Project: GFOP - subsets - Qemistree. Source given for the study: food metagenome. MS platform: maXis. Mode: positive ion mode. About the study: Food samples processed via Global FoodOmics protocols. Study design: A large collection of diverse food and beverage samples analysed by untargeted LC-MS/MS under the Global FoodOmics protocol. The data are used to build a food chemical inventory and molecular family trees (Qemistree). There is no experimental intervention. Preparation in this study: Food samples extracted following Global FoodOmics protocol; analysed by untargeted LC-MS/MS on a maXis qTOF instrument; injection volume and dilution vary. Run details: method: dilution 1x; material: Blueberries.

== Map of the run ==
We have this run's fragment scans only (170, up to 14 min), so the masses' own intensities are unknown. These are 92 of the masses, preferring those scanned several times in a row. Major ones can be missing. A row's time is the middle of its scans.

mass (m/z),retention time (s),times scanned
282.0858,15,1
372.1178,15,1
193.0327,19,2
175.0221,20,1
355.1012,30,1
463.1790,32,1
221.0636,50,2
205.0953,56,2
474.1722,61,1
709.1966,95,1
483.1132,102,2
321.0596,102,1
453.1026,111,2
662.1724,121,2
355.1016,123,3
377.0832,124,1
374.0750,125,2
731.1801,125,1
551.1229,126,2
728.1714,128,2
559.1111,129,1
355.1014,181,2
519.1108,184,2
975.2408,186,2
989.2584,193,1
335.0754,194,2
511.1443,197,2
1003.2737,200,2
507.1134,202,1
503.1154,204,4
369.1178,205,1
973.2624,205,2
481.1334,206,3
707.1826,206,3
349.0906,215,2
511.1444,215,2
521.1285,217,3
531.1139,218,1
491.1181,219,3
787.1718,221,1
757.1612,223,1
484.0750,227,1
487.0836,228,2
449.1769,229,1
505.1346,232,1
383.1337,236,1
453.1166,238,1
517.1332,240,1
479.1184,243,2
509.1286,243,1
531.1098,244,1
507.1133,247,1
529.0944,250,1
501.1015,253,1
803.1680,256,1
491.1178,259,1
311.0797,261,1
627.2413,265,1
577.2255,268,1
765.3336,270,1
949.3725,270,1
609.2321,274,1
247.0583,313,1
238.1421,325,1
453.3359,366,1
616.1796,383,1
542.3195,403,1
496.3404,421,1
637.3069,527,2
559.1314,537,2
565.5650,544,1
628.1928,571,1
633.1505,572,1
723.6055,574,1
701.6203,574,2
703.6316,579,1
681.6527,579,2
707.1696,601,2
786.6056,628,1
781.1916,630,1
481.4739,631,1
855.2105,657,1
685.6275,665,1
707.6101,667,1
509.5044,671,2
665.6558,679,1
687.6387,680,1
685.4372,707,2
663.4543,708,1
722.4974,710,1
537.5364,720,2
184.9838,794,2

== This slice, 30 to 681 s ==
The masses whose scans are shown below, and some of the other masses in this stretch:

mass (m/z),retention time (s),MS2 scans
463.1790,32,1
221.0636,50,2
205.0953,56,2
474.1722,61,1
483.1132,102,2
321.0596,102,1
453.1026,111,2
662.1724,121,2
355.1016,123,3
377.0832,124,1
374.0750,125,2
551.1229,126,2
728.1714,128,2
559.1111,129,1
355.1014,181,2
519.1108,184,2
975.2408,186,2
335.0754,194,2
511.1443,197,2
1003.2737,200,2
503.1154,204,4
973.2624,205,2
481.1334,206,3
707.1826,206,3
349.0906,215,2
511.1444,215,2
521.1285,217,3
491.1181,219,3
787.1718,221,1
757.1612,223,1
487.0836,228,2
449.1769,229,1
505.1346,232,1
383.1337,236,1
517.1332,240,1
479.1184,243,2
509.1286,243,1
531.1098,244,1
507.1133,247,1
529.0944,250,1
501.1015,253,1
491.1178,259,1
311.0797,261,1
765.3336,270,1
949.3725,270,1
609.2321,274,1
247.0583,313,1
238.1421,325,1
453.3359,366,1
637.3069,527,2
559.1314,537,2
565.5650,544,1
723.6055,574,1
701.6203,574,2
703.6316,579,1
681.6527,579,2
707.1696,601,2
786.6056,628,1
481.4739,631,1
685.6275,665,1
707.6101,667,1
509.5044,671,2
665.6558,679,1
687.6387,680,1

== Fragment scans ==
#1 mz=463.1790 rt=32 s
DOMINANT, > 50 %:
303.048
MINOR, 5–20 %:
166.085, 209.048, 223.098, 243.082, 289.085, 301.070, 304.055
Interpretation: Formula candidates: C25H27N4O3S+ 0.10. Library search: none.

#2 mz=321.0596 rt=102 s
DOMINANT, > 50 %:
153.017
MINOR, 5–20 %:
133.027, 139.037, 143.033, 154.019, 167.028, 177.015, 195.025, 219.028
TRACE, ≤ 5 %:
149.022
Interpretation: Tentatively Dihydromyricetin, O=C1c2c(O)cc(O)cc2OC(c2cc(O)c(O)c(O)c2)C1O or a related isomer (C15H12O8, [M+H]+). (p = 0.57).
Peak assignments: 219.028 C11H7O5+ | 195.025 C9H7O5+ | 177.015 C9H5O4+ | 153.017 C7H5O4+ | 149.022 C8H5O3+ | 143.033 C6H7O4+ | 139.037 C7H7O3+ | 133.027 C8H5O2+

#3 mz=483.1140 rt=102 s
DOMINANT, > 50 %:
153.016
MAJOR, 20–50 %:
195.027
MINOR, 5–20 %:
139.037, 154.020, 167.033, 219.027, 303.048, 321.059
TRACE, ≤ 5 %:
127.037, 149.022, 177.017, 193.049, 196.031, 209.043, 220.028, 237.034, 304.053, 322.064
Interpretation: Tentatively O=C1c2c(O)cc(O)cc2OC(c2cc(O)c(O)c(OC3OC(CO)C(O)C(O)C3O)c2)C1O or a related isomer (C21H22O13, [M+H]+). (p = 0.50). Likely class: Flavonoids.
Peak assignments: 321.059 C15H13O8+ | 303.048 C15H11O7+ | 219.027 C11H7O5+ | 195.027 C9H7O5+ | 167.033 C8H7O4+ | 153.016 C7H5O4+ | 139.037 C7H7O3+

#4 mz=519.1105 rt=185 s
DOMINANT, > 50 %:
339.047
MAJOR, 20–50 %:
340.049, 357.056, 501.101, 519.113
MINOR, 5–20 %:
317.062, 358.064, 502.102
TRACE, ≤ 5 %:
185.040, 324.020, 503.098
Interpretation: C22H24NaO13+; most likely C22H24O13 as [M+Na]+. No structure assigned. (p = 0.75).
Peak assignments: 185.040 C6H10NaO5+

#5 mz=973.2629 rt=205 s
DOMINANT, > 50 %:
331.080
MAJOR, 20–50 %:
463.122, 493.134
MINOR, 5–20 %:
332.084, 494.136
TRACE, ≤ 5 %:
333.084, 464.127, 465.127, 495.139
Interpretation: Best ion formula, uncertain: C56H45O16+. Another ion of the same compound would help confirm this. (p = 0.61)

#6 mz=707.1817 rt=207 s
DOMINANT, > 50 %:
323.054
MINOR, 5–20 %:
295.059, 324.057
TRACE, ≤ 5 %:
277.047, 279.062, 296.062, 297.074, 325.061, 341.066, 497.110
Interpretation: Best ion formula, uncertain: C32H35O18+. (p = 0.80).
Peak assignments: 323.054 C18H11O6+ | 295.059 C17H11O5+

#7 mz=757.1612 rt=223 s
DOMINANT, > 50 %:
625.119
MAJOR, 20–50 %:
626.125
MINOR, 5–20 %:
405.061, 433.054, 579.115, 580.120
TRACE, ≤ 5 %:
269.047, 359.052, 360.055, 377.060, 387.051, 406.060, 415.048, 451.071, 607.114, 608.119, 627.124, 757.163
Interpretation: Neutral losses: C5H8O4 to 625.119. Formula candidates: C35H33O19+ 0.33. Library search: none.

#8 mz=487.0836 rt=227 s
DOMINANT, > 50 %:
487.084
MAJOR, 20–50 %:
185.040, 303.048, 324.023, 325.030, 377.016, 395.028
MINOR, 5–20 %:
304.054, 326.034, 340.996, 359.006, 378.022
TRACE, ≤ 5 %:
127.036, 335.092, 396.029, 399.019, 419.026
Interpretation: [M+Na]+ of C21H20O12: Hyperoside, O=c1c(OC2OC(CO)C(O)C(O)C2O)c(-c2ccc(O)c(O)c2)oc2cc(O)cc(O)c12, or an isomer much like it. (p = 0.95).
Peak assignments: 487.084 C21H20NaO12+ (precursor) | 303.048 C15H11O7+ | 185.040 C6H10NaO5+
Possible structures for C21H20O12 [M+Na]+ (probability): Hyperoside, O=c1c(OC2OC(CO)C(O)C(O)C2O)c(-c2ccc(O)c(O)c2)oc2cc(O)cc(O)c12 (41%) | Spiraeoside, O=c1c(O)c(-c2ccc(OC3OC(CO)C(O)C(O)C3O)c(O)c2)oc2cc(O)cc(O)c12 (4%) | something else (55%)

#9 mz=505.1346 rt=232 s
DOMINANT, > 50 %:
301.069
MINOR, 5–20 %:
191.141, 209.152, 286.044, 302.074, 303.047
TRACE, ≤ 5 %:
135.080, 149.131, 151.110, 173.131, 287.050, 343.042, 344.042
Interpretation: C24H25O12+; most likely C24H24O12 as [M+H]+. No structure assigned. (p = 0.96).
Peak assignments: 303.047 C15H11O7+ | 301.069 C16H13O6+ | 191.141 C13H19O+ | 135.080 C9H11O+

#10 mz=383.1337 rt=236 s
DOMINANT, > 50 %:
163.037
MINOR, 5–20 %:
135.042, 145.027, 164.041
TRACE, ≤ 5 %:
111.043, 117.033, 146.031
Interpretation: C18H23O9+; most likely C18H22O9 as [M+H]+. No structure assigned. (p = 0.93).
Peak assignments: 163.037 C9H7O3+ | 145.027 C9H5O2+ | 135.042 C8H7O2+
Possible structures for C18H22O9 [M+H]+ (probability): Ethyl chlorogenate, CCOC(=O)C1(O)CC(O)C(O)C(OC(=O)C=Cc2ccc(O)c(O)c2)C1 (44%) | Ethyl 4-O-caffeoylquinate, CCOC(=O)C1(O)CC(O)C(OC(=O)C=Cc2ccc(O)c(O)c2)C(O)C1 (6%) | COC(=O)C1(O)CC(O)C(OC(=O)C=Cc2ccc(O)c(OC)c2)C(O)C1 (3%) | something else (47%)

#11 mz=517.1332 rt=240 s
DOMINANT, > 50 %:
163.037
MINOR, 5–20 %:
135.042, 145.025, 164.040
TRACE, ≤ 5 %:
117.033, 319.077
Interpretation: [M+H]+ of C25H24O12: Isochlorogenic acid A, O=C(C=Cc1ccc(O)c(O)c1)OC1CC(O)(C(=O)O)CC(OC(=O)C=Cc2ccc(O)c(O)c2)C1O, or an isomer much like it. (p = 0.94). Likely class: Organooxygen compounds.
Peak assignments: 163.037 C9H7O3+ | 135.042 C8H7O2+
Possible structures for C25H24O12 [M+H]+ (probability): Isochlorogenic acid A, O=C(C=Cc1ccc(O)c(O)c1)OC1CC(O)(C(=O)O)CC(OC(=O)C=Cc2ccc(O)c(O)c2)C1O (21%) | 3,4-di-O-caffeoylquinic acid, O=C(C=Cc1ccc(O)c(O)c1)OC1CC(O)(C(=O)O)CC(O)C1OC(=O)C=Cc1ccc(O)c(O)c1 (17%) | Cynarin, O=C(C=Cc1ccc(O)c(O)c1)OC1CC(OC(=O)C=Cc2ccc(O)c(O)c2)(C(=O)O)CC(O)C1O (13%) | 1,4-Dicaffeoylquinic acid, O=C(C=Cc1ccc(O)c(O)c1)OC1C(O)CC(OC(=O)C=Cc2ccc(O)c(O)c2)(C(=O)O)CC1O (6%) | something else (43%)

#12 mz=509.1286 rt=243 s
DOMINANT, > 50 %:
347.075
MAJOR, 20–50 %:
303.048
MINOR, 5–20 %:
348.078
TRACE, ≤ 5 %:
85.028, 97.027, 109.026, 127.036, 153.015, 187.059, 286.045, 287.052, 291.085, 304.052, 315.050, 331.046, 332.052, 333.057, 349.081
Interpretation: [M+H]+ of C23H24O13. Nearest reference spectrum Syringetin-3-O-glucoside, COc1cc(-c2oc3cc(O)cc(O)c3c(=O)c2OC2OC(CO)C(O)C(O)C2O)cc(OC)c1O; the fit is partial, so an isomer is as likely. Compound class: Flavonoids.
Peak assignments: 347.075 C17H15O8+ | 303.048 C15H11O7+ | 291.085 C15H15O6+ | 287.052 C15H11O6+ | 85.028 C4H5O2+

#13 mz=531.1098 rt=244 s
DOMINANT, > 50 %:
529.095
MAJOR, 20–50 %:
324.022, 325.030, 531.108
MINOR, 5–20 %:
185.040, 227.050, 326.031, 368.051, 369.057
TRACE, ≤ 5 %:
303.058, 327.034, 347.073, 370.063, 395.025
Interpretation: Comes out with scan 12, and the two masses fit one molecule, C23H24O13, as [M+H]+ there and [M+Na]+ here. So this ion is probably C23H24NaO13+.

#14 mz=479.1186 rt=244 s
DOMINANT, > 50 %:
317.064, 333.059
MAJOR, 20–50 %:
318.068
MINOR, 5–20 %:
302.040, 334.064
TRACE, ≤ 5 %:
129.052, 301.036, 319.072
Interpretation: Composition C22H23O12+; not identified further. (p = 0.99). Likely class: Flavonoids.
Peak assignments: 333.059 C16H13O8+ | 317.064 C16H13O7+

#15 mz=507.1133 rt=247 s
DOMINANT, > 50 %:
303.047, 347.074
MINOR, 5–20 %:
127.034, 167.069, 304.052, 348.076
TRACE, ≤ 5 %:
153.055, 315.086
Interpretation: Tentatively Quercetin-3-O-glucosyl-6''-acetate, CC(=O)OCC1OC(Oc2c(-c3ccc(O)c(O)c3)oc3cc(O)cc(O)c3c2=O)C(O)C(O)C1O or a related isomer (C23H22O13, [M+H]+). (p = 0.64). Likely class: Flavonoids.
Peak assignments: 347.074 C17H15O8+ | 303.047 C15H11O7+ | 167.069 C9H11O3+
Possible structures for C23H22O13 [M+H]+ (probability): Quercetin-3-O-glucosyl-6''-acetate, CC(=O)OCC1OC(Oc2c(-c3ccc(O)c(O)c3)oc3cc(O)cc(O)c3c2=O)C(O)C(O)C1O (24%) | something else (76%)

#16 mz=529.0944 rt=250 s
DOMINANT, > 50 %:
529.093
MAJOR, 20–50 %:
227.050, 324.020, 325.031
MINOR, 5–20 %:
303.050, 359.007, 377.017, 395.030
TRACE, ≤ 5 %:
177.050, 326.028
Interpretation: Comes out with scan 15, and together they fit one molecule, C23H22O13, as [M+H]+ there and [M+Na]+ here. Tentatively Quercetin-3-O-glucosyl-6''-acetate, CC(=O)OCC1OC(Oc2c(-c3ccc(O)c(O)c3)oc3cc(O)cc(O)c3c2=O)C(O)C(O)C1O or a related isomer (C23H22O13, [M+Na]+). (p = 0.53). Likely class: Flavonoids.
Peak assignments: 529.093 C23H22NaO13+ (precursor) | 395.030 C18H12NaO9+ | 303.050 C8H15O12+ | 227.050 C8H12NaO6+ | 177.050 C8H10NaO3+

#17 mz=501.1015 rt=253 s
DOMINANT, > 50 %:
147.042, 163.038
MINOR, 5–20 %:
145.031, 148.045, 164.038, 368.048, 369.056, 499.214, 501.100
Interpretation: Tentatively Isorhamnetin-3-O-glucoside, COc1cc(-c2oc3cc(O)cc(O)c3c(=O)c2OC2OC(CO)C(O)C(O)C2O)ccc1O or a related isomer (C22H22O12, [M+Na]+). Another ion of the same compound would help confirm this. (p = 0.57).
Peak assignments: 501.100 C22H22NaO12+ (precursor) | 163.038 C9H7O3+

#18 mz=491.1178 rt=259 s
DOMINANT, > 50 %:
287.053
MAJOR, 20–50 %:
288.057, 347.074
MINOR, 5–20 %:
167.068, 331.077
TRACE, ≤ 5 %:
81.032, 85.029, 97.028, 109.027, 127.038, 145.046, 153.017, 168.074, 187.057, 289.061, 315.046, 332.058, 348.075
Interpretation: C23H23O12+; most likely C23H22O12 as [M+H]+. No structure assigned. (p = 0.98). Likely class: Flavonoids.
Peak assignments: 347.074 C17H15O8+ | 331.077 C17H15O7+ | 287.053 C15H11O6+ | 187.057 C8H11O5+ | 167.068 C9H11O3+ | 127.038 C6H7O3+

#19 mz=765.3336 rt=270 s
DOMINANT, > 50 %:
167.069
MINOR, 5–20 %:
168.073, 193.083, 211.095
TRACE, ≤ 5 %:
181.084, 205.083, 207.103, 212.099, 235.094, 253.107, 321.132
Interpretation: Best ion formula, uncertain: C38H53O16+. (p = 0.67).
Peak assignments: 211.095 C11H15O4+ | 193.083 C11H13O3+ | 181.084 C10H13O3+ | 167.069 C9H11O3+

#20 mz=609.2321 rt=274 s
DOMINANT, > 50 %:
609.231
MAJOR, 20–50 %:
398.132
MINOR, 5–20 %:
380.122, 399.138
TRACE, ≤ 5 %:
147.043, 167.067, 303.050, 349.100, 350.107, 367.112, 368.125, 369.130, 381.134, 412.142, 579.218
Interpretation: Best ion formula, uncertain: C31H38NaO11+. This scan alone may not settle the call. (p = 0.73).
Peak assignments: 609.231 C31H38NaO11+ (precursor) | 579.218 C30H36NaO10+ loss of CH2O | 303.050 C15H11O7+ | 147.043 C9H7O2+
Possible structures for C31H38O11 [M+Na]+ (probability): COc1cc(C(O)C(CO)Oc2c(OC)cc(C3Oc4c(OC)cc(CCCO)cc4C3CO)cc2OC)ccc1O (7%) | COc1cc(CC2COC(c3cc(OC)c(OC(CO)C(O)c4ccc(O)c(OC)c4)c(OC)c3)C2CO)ccc1O (4%) | something else (89%)

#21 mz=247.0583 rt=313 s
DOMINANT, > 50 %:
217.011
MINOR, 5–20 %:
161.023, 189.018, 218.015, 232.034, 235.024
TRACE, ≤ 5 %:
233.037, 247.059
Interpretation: Level 2: Isopimpinellin | C13H10O5 | [M+H]+ | COc1c2ccoc2c(OC)c2oc(=O)ccc12.
Peak assignments: 247.059 C13H11O5+ (precursor) | 161.023 C9H5O3+ loss of C4H6O2

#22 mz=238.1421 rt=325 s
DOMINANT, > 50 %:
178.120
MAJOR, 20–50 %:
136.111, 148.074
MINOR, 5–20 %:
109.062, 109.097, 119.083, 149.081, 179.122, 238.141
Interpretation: C13H20NO3+; most likely C13H19NO3 as [M+H]+. No structure assigned. (p = 0.85).
Peak assignments: 238.141 C13H20NO3+ (precursor) | 178.120 C11H16NO+ loss of C2H4O2 | 148.074 C9H10NO+ loss of C4H10O2 | 136.111 C9H14N+ | 119.083 C9H11+ | 109.062 C7H9O+

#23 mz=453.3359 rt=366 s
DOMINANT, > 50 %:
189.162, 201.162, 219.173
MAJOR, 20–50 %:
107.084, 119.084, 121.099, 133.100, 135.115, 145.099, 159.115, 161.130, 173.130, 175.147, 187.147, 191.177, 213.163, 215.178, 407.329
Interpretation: Composition C30H45O3+; not identified further. (p = 1.00).
Peak assignments: 407.329 C29H43O+ loss of CH2O2 | 219.173 C15H23O+ | 215.178 C16H23+ | 213.163 C16H21+ | 201.162 C15H21+ | 191.177 C14H23+ | 189.162 C14H21+ | 187.147 C14H19+ | 175.147 C13H19+ | 173.130 C13H17+ | 161.130 C12H17+ | 159.115 C12H15+ | 145.099 C11H13+ | 135.115 C10H15+ | 133.100 C10H13+ | 121.099 C9H13+ | 119.084 C9H11+ | 107.084 C8H11+

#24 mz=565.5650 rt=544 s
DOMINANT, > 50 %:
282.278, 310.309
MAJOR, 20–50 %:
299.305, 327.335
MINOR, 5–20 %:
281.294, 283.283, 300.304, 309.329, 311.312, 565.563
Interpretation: Tentatively N-[2-(hexadecanoylamino)ethyl]octadecanamide, CCCCCCCCCCCCCCCCCC(=O)NCCNC(=O)CCCCCCCCCCCCCCC or a related isomer (C36H72N2O2, [M+H]+). (p = 0.52). Likely class: Fatty Acyls.
Peak assignments: 565.563 C36H73N2O2+ (precursor) | 327.335 C20H43N2O+ | 310.309 C20H40NO+ | 299.305 C18H39N2O+ | 282.278 C18H36NO+ | 281.294 C18H37N2+
Possible structures for C36H72N2O2 [M+H]+ (probability): N-[2-(hexadecanoylamino)ethyl]octadecanamide, CCCCCCCCCCCCCCCCCC(=O)NCCNC(=O)CCCCCCCCCCCCCCC (43%) | something else (57%)

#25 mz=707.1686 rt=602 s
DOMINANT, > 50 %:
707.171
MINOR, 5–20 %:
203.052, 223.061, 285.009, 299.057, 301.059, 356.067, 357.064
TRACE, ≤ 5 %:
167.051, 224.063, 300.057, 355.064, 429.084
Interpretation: Likely siloxane background ion. This scan alone may not settle the call. (p = 0.93)

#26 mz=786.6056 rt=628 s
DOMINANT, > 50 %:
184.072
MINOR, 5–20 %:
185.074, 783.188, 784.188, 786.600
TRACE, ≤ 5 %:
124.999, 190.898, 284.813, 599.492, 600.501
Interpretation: Composition C44H85NO8P+; not identified further. (p = 0.99). Likely class: Glycerophospholipids.
Peak assignments: 786.600 C44H85NO8P+ (precursor) | 184.072 C5H15NO4P+

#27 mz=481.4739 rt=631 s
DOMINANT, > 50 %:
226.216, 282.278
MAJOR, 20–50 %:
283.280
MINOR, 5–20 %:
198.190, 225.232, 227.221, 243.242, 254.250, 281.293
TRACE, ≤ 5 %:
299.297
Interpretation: C30H61N2O2+; most likely C30H60N2O2 as [M+H]+. No structure assigned. (p = 0.97).
Peak assignments: 282.278 C18H36NO+ | 281.293 C18H37N2+ | 243.242 C14H31N2O+ | 226.216 C14H28NO+ | 225.232 C14H29N2+
Possible structures for C30H60N2O2 [M+H]+ (probability): CCCCCCCCCCCCCCCC(=O)NCCNC(=O)CCCCCCCCCCC (in silico) (18%) | something else (82%)

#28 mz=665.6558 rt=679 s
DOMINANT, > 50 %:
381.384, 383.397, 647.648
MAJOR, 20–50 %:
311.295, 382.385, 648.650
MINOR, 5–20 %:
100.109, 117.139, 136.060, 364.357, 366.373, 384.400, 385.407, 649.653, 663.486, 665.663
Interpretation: C42H85N2O3+; most likely C42H84N2O3 as [M+H]+. No structure assigned. (p = 0.99). Likely class: Fatty Acyls.
Peak assignments: 385.407 C24H53N2O+ | 383.397 C24H51N2O+ | 381.384 C24H49N2O+ | 366.373 C24H48NO+ | 364.357 C24H46NO+ | 117.139 C6H17N2+ | 100.109 C6H14N+
Possible structures for C42H84N2O3 [M+H]+ (probability): CCCCCCCCCCCCCCCCCC(=O)NCCCCCCNC(=O)CCCCCCCCCCC(O)CCCCCC (in silico) (19%) | something else (81%)

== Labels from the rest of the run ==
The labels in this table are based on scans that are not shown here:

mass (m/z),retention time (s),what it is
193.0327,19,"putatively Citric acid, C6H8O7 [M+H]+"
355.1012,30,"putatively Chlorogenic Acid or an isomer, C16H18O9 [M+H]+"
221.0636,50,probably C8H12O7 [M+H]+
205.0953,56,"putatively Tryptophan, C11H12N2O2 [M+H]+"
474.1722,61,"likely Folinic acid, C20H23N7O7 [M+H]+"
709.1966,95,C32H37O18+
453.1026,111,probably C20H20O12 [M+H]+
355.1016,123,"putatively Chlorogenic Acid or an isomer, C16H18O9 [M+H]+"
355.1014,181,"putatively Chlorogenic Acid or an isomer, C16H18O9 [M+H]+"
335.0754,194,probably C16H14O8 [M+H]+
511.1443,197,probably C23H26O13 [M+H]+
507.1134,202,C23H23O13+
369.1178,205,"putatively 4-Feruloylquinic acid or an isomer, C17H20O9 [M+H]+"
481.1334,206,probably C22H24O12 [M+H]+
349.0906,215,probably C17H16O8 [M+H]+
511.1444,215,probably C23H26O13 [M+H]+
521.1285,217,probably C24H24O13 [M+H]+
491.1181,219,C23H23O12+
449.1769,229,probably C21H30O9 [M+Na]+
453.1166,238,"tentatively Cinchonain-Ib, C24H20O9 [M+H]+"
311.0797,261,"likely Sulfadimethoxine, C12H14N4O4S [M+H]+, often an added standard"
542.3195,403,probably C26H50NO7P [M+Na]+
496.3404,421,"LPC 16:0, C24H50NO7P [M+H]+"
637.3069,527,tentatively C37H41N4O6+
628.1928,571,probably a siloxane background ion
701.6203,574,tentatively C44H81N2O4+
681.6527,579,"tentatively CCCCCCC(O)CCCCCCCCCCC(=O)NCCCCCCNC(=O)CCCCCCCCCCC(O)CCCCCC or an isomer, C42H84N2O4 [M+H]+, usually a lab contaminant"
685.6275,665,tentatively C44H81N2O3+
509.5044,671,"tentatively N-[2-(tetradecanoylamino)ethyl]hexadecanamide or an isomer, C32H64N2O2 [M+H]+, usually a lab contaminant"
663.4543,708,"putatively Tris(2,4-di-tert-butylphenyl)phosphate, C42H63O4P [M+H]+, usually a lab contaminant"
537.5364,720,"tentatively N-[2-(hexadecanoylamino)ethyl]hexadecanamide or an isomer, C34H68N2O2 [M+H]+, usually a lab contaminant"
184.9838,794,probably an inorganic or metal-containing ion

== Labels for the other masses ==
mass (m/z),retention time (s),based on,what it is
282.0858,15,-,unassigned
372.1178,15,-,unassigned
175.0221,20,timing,probably [M+H-H2O]+ of the molecule that gives 193.0327 (putatively Citric acid)
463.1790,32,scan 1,unassigned
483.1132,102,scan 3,"tentatively O=C1c2c(O)cc(O)cc2OC(c2cc(O)c(O)c(OC3OC(CO)C(O)C(O)C3O)c2)C1O or an isomer, C21H22O13 [M+H]+"
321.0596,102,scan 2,"tentatively Dihydromyricetin or an isomer, C15H12O8 [M+H]+"
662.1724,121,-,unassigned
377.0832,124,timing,probably [M+Na]+ of the molecule that gives 355.1016 (putatively Chlorogenic Acid or an isomer)
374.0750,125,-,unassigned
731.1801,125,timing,probably [2M+Na]+ of the molecule that gives 355.1016 (putatively Chlorogenic Acid or an isomer)
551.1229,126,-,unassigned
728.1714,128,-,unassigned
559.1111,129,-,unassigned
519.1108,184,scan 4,probably C22H24O13 [M+Na]+
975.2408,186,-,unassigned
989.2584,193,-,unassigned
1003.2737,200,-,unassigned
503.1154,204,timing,probably [M+Na]+ of the molecule that gives 481.1334 (C22H24O12)
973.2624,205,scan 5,tentatively C56H45O16+
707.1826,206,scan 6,tentatively C32H35O18+
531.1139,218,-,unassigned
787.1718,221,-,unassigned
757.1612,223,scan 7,unassigned
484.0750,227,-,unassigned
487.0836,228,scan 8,"Hyperoside or an isomer, C21H20O12 [M+Na]+"
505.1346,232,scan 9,probably C24H24O12 [M+H]+
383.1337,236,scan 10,probably C18H22O9 [M+H]+
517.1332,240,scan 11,"Isochlorogenic acid A or an isomer, C25H24O12 [M+H]+"
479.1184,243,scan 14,C22H23O12+
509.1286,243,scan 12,"tentatively Syringetin-3-O-glucoside or an isomer, C23H24O13 [M+H]+"
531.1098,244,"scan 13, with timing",probably [M+Na]+ of the molecule that gives 509.1286 (tentatively Syringetin-3-O-glucoside or an isomer)
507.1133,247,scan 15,"tentatively Quercetin-3-O-glucosyl-6''-acetate or an isomer, C23H22O13 [M+H]+"
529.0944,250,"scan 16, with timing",probably [M+Na]+ of the molecule that gives 507.1133 (tentatively Quercetin-3-O-glucosyl-6''-acetate or an isomer)
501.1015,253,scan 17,"tentatively Isorhamnetin-3-O-glucoside or an isomer, C22H22O12 [M+Na]+"
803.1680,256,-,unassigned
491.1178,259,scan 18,probably C23H22O12 [M+H]+
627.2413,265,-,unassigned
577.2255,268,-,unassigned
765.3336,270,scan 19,tentatively C38H53O16+
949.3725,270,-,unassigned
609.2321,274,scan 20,tentatively C31H38NaO11+
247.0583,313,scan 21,"putatively Isopimpinellin, C13H10O5 [M+H]+"
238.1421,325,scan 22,probably C13H19NO3 [M+H]+
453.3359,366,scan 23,C30H45O3+
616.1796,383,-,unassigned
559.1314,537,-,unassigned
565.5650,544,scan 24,"tentatively N-[2-(hexadecanoylamino)ethyl]octadecanamide or an isomer, C36H72N2O2 [M+H]+, usually a lab contaminant"
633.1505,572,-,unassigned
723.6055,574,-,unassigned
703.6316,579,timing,"probably [M+Na]+ of the molecule that gives 681.6527 (C42H84N2O4), usually a lab contaminant"
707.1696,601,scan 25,probably a siloxane background ion
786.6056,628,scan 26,C44H85NO8P+
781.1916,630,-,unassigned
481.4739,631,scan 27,probably C30H60N2O2 [M+H]+
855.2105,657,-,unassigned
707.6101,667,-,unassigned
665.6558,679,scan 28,probably C42H84N2O3 [M+H]+
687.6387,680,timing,probably [M+Na]+ of the molecule that gives 665.6558 (C42H84N2O3)
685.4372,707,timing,"probably [M+Na]+ of the molecule that gives 663.4543 (putatively Tris(2,4-di-tert-butylphenyl)phosphate), usually a lab contaminant"
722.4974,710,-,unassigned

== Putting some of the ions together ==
- At 19 s, 2 masses probably come from one molecule, putatively Citric acid (C6H8O7): 193.0327 [M+H]+ and 175.0221 [M+H-H2O]+.
- At 123 s, 3 masses probably come from one molecule, putatively Chlorogenic Acid or an isomer (C16H18O9): 355.1016 [M+H]+, 377.0832 [M+Na]+ and 731.1801 [2M+Na]+.
- At 206 s, 2 masses probably come from one molecule, C22H24O12: 481.1334 [M+H]+ and 503.1154 [M+Na]+.
- At 243 s, 2 masses probably come from one molecule, tentatively Syringetin-3-O-glucoside or an isomer (C23H24O13): 509.1286 [M+H]+ and 531.1098 [M+Na]+.
- At 247 s, 2 masses probably come from one molecule, tentatively Quercetin-3-O-glucosyl-6''-acetate or an isomer (C23H22O13): 507.1133 [M+H]+ and 529.0944 [M+Na]+.
- At 579 s, 2 masses probably come from one molecule, tentatively CCCCCCC(O)CCCCCCCCCCC(=O)NCCCCCCNC(=O)CCCCCCCCCCC(O)CCCCCC or an isomer (C42H84N2O4), usually a lab contaminant: 681.6527 [M+H]+ and 703.6316 [M+Na]+.
- At 679 s, 2 masses probably come from one molecule, C42H84N2O3: 665.6558 [M+H]+ and 687.6387 [M+Na]+.
- At 708 s, 2 masses probably come from one molecule, putatively Tris(2,4-di-tert-butylphenyl)phosphate (C42H63O4P), usually a lab contaminant: 663.4543 [M+H]+ and 685.4372 [M+Na]+.